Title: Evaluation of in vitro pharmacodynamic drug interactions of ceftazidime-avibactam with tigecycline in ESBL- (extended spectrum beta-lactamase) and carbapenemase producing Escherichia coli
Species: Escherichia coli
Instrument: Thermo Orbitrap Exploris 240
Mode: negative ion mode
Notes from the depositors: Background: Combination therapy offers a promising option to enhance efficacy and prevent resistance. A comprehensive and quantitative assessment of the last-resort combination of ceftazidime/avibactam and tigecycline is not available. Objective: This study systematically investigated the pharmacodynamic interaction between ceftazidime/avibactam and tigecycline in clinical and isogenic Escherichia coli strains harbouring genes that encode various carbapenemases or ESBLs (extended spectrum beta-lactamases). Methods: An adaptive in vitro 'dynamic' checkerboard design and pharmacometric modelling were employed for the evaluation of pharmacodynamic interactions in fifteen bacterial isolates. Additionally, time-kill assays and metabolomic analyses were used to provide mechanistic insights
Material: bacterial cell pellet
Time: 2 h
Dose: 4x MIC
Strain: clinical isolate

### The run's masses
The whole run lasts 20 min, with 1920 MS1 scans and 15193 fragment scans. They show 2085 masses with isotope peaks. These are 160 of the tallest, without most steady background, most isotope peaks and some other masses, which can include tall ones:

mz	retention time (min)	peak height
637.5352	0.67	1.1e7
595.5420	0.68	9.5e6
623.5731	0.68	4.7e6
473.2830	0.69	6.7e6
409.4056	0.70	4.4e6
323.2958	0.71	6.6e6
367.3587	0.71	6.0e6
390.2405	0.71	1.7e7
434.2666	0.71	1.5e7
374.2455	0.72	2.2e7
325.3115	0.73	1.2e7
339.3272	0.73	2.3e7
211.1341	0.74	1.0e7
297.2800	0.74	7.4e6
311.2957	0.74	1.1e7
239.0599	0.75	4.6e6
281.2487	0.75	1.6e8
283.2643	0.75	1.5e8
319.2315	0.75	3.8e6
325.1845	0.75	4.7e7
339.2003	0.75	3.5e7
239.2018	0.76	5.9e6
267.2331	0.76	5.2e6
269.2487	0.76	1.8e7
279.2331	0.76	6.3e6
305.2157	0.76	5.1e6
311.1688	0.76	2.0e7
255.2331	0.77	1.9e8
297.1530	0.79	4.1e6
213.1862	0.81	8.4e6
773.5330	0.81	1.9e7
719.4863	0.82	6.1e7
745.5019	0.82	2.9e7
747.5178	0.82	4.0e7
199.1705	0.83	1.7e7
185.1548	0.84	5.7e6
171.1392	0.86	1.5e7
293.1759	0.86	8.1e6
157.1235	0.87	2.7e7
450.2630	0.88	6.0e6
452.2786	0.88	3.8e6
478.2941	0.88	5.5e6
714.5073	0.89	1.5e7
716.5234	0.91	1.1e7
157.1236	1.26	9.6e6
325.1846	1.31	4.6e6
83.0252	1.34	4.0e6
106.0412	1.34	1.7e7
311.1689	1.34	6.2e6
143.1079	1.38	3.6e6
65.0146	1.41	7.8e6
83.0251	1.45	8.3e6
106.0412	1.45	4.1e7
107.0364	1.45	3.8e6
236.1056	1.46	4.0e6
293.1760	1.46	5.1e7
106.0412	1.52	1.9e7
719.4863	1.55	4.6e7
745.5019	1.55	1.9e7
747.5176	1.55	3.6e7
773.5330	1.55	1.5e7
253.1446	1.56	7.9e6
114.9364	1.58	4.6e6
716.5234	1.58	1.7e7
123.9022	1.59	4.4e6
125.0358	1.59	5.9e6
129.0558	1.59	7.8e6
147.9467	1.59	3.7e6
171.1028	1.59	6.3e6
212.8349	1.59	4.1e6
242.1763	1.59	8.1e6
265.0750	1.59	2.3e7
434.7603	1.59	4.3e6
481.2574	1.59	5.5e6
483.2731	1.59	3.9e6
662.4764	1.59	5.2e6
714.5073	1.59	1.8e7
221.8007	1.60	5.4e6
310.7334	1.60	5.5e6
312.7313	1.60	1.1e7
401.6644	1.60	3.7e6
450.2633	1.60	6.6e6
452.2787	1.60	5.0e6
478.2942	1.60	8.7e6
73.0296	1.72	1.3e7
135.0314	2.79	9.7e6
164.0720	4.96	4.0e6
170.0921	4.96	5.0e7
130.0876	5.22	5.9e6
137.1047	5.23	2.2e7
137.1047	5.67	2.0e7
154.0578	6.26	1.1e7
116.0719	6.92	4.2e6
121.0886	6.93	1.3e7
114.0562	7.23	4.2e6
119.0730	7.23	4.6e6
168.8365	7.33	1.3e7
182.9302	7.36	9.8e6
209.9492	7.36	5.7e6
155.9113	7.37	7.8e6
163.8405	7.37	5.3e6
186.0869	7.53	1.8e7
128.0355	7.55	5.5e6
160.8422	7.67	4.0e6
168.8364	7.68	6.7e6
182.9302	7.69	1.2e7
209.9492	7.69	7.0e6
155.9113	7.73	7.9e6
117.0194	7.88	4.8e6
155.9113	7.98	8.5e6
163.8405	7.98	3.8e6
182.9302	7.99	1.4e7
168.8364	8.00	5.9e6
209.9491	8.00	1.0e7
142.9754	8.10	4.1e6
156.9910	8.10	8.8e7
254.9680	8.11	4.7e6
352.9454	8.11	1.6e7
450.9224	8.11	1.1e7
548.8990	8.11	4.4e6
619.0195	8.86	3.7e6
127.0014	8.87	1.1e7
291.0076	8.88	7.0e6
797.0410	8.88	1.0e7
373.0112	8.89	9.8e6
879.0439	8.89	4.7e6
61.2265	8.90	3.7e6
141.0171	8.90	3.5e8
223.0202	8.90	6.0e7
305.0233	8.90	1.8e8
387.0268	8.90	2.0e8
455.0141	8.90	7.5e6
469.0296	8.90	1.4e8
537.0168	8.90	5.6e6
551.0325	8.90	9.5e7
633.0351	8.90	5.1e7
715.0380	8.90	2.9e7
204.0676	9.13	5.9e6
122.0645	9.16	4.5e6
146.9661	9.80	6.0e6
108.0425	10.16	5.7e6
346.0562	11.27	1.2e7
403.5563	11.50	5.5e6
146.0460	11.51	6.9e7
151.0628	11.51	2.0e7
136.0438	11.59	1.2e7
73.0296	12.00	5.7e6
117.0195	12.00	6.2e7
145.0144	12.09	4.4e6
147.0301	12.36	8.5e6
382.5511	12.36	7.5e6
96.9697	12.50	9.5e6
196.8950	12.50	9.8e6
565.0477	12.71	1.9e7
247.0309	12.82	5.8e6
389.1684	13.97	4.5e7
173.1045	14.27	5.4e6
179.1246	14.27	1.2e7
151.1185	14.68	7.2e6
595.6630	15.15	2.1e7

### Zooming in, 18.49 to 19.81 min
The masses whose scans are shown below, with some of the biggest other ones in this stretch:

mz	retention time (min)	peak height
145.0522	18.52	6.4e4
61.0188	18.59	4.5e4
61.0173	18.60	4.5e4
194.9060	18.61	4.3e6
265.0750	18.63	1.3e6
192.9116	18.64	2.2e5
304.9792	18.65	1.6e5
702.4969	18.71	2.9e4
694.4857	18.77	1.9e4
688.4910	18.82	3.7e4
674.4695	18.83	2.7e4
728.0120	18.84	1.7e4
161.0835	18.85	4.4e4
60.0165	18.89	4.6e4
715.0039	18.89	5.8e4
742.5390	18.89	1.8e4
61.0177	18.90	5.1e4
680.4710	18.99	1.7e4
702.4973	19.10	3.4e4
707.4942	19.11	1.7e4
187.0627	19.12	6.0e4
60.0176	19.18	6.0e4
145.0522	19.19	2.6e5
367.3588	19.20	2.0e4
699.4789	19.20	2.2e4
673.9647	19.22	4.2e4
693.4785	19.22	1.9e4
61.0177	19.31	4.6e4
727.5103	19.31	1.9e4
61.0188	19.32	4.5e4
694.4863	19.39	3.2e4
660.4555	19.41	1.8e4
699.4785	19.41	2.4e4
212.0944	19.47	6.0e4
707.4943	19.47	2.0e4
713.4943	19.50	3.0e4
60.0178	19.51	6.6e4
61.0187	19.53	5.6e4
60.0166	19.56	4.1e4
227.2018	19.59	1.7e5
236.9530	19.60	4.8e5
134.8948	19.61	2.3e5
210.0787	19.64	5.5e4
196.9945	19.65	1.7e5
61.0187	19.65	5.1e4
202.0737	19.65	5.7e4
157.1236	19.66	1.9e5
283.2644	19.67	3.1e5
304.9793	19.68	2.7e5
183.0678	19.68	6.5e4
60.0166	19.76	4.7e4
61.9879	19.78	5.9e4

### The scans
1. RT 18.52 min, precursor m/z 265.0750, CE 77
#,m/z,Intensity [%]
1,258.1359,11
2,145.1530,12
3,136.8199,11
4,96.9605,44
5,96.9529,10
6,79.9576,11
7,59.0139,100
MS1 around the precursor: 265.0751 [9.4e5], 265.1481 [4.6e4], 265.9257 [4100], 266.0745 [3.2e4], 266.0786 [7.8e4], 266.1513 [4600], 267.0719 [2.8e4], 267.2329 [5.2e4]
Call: Tentative composition C10H17O6S-. This scan alone may not settle the call. Estimated probability 0.87.
Annotated peaks:
m/z 59.0139 C2H3O2-
m/z 96.9605 HO4S-

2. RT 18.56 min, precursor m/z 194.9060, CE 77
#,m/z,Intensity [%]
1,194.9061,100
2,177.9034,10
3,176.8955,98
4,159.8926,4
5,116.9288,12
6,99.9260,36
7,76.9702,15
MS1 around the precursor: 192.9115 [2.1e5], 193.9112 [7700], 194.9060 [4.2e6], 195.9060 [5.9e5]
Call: Likely inorganic or metal-containing ion. Estimated probability 0.80.

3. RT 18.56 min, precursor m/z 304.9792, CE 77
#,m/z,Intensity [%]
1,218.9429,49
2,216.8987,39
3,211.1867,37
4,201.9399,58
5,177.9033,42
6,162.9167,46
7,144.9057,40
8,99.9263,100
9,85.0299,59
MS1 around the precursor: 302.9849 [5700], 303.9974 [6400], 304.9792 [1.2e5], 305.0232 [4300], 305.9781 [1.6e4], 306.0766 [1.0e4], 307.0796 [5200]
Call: Likely inorganic or metal-containing ion. Estimated probability 0.80.

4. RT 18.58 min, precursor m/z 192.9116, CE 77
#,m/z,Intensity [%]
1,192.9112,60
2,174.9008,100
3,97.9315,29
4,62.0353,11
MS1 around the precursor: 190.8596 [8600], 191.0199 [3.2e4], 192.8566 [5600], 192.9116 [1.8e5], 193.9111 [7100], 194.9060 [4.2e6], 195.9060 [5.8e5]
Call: Likely inorganic or metal-containing ion. Estimated probability 0.80.

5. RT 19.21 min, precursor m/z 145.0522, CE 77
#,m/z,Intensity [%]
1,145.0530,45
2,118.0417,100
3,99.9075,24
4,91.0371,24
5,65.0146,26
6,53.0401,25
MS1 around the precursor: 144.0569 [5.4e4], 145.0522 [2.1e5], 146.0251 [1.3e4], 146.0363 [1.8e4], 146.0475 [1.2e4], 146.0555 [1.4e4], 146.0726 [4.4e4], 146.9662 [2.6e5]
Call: C7H5N4-; most likely C7H6N4 as [M-H]-. No structure assigned. Estimated probability 0.92.
Annotated peaks:
m/z 65.0146 C3HN2- loss of C4H4N2
m/z 118.0417 C6H4N3- loss of HCN
m/z 145.0530 C7H5N4- precursor

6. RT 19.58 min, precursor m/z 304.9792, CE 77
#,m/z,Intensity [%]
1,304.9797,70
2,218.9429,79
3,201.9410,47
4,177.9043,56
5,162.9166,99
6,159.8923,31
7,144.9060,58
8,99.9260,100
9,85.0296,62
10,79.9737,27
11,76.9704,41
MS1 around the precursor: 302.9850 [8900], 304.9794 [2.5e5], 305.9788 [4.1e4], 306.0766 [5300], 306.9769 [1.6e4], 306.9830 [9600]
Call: Likely inorganic or metal-containing ion. Estimated probability 0.80.

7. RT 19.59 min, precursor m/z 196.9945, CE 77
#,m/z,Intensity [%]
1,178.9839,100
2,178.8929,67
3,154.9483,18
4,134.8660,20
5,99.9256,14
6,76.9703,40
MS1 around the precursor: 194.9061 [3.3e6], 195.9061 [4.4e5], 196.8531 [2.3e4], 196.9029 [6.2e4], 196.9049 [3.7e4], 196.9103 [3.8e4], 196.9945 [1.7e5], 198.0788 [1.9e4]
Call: Likely inorganic or metal-containing ion. Estimated probability 0.80. The spectrum may be mixed.

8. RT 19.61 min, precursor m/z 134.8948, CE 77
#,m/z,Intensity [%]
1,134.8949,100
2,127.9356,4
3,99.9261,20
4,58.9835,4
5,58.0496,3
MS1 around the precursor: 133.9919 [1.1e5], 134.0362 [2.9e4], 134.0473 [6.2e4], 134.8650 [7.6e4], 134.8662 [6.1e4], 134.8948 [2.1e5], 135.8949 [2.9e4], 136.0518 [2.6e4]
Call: Likely inorganic or metal-containing ion. This scan alone may not settle the call. Estimated probability 0.78.

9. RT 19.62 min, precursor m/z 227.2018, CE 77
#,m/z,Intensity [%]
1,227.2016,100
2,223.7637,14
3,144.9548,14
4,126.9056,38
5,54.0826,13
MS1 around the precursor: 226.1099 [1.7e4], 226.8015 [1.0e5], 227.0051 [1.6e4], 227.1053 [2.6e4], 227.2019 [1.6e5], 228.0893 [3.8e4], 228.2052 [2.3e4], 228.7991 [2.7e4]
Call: The ion is C14H27O2-. The spectrum may be mixed.

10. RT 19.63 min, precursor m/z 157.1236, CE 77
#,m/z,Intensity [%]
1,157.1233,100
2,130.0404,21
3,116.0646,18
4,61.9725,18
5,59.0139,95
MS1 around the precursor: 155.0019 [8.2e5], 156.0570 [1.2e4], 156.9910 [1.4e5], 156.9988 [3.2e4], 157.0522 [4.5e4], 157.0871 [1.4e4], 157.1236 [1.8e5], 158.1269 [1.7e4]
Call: C9H17O2-; most likely C9H18O2 as [M-H]-. No structure assigned. Estimated probability 0.89. The spectrum may be mixed.
Structure candidates for C9H18O2 [M-H]-, most likely first:
0.28 Heptyl acetate, CCCCCCCOC(C)=O
0.72 something else
Annotated peaks:
m/z 59.0139 C2H3O2- loss of C7H14
m/z 157.1233 C9H17O2- precursor

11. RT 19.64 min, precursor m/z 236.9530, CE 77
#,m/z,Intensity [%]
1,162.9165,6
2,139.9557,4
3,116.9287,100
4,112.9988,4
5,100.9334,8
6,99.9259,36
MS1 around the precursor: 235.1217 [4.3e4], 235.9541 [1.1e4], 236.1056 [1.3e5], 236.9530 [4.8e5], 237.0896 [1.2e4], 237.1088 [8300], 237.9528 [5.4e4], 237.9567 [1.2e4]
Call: Likely inorganic or metal-containing ion. This scan alone may not settle the call. Estimated probability 0.78.

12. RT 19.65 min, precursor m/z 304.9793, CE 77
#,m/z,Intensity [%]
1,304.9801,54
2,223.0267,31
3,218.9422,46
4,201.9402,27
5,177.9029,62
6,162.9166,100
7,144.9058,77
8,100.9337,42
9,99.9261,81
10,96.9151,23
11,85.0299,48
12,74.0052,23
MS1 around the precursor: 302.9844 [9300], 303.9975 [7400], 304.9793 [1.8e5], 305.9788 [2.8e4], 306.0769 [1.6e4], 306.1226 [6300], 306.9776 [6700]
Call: Likely inorganic or metal-containing ion. Estimated probability 0.80.

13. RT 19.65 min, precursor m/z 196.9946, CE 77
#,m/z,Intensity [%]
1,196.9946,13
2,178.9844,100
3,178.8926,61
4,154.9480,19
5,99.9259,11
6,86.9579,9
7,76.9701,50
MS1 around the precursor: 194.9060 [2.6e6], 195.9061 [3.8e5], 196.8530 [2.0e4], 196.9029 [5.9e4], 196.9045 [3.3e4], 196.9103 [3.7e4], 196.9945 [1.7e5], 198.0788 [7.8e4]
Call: Likely inorganic or metal-containing ion. Estimated probability 0.80. The spectrum may be mixed.

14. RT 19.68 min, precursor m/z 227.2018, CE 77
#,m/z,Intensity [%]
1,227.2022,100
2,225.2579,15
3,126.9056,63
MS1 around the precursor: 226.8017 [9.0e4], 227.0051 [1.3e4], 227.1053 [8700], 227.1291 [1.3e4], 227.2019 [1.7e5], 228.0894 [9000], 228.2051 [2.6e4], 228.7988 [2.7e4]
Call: The ion is C14H27O2-. This scan alone may not settle the call.

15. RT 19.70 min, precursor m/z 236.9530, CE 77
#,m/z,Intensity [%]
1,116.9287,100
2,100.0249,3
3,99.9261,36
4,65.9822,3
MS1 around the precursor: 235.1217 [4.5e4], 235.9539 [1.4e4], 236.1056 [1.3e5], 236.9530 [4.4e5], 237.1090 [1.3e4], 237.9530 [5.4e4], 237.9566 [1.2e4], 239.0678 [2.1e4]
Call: Likely inorganic or metal-containing ion. This scan alone may not settle the call. Estimated probability 0.78.

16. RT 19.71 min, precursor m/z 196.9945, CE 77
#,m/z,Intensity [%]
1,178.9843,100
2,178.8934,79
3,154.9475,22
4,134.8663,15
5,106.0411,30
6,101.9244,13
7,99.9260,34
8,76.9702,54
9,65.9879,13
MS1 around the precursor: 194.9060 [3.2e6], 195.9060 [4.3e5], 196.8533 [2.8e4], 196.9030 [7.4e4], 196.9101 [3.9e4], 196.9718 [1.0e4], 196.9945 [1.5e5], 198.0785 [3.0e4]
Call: Likely inorganic or metal-containing ion. Estimated probability 0.80. The spectrum may be mixed.

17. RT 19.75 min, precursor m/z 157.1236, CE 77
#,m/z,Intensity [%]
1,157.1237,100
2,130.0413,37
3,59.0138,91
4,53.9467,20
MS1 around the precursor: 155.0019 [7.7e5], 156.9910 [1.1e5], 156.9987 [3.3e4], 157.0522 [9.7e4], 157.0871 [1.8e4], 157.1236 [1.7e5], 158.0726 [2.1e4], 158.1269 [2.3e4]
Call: C9H17O2-; most likely C9H18O2 as [M-H]-. No structure assigned. Estimated probability 0.86. The spectrum may be mixed.
Structure candidates for C9H18O2 [M-H]-, most likely first:
0.28 Heptyl acetate, CCCCCCCOC(C)=O
0.72 something else
Annotated peaks:
m/z 59.0138 C2H3O2- loss of C7H14
m/z 157.1237 C9H17O2- precursor

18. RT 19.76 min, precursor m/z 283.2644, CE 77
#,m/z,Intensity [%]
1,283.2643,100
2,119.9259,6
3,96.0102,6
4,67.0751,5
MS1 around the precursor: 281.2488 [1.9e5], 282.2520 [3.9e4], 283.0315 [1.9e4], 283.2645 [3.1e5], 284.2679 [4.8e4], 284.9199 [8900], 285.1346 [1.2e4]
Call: The ion is C18H35O2-.

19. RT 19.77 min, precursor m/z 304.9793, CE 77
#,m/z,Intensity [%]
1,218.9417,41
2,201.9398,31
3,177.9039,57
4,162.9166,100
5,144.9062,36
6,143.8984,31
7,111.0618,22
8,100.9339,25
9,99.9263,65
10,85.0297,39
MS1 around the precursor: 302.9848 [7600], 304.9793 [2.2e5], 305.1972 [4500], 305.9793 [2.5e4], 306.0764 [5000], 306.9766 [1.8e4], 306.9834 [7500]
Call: Likely inorganic or metal-containing ion. Estimated probability 0.80.

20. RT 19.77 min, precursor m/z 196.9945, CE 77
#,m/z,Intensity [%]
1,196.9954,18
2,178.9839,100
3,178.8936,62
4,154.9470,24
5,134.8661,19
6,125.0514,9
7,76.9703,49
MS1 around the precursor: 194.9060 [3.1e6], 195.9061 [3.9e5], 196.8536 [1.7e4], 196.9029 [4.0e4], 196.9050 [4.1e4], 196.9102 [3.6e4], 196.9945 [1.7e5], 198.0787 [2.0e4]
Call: Likely inorganic or metal-containing ion. Estimated probability 0.80.

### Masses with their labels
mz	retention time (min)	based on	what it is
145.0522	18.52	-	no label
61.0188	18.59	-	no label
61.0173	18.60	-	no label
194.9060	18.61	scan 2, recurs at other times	probably an inorganic or metal-containing ion (perhaps background, or a peak's tail)
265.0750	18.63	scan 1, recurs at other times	tentatively C10H17O6S- (perhaps background, or a peak's tail)
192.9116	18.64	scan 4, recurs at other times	probably an inorganic or metal-containing ion (perhaps background, or a peak's tail)
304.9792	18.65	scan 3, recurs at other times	probably an inorganic or metal-containing ion (perhaps background, or a peak's tail)
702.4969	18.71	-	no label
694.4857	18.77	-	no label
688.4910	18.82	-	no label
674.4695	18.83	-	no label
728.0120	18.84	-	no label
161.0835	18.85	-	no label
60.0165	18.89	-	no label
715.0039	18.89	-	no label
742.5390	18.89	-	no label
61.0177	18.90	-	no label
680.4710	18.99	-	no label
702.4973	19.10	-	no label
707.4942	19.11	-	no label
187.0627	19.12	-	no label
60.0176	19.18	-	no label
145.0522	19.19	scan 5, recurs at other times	probably C7H6N4 [M-H]- (perhaps background, or a peak's tail)
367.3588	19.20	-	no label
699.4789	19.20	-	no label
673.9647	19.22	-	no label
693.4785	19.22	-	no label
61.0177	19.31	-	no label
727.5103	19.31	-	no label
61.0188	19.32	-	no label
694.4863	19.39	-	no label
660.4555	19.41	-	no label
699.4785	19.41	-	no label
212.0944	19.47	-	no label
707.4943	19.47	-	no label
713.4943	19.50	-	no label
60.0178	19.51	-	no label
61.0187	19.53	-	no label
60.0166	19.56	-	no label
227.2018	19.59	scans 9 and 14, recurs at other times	probably C14H27O2- (the spectrum may be mixed) (perhaps background, or a peak's tail)
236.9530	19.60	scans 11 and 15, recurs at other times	probably an inorganic or metal-containing ion (perhaps background, or a peak's tail)
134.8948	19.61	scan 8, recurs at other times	probably an inorganic or metal-containing ion (perhaps background, or a peak's tail)
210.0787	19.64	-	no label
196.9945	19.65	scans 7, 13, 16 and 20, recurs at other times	probably an inorganic or metal-containing ion (perhaps background, or a peak's tail)
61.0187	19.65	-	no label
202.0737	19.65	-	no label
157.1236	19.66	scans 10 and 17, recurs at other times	probably C9H18O2 [M-H]- (the spectrum may be mixed) (perhaps background, or a peak's tail)
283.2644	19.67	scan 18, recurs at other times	probably C18H35O2- (perhaps background, or a peak's tail)
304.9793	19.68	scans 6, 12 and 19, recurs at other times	probably an inorganic or metal-containing ion (perhaps background, or a peak's tail)
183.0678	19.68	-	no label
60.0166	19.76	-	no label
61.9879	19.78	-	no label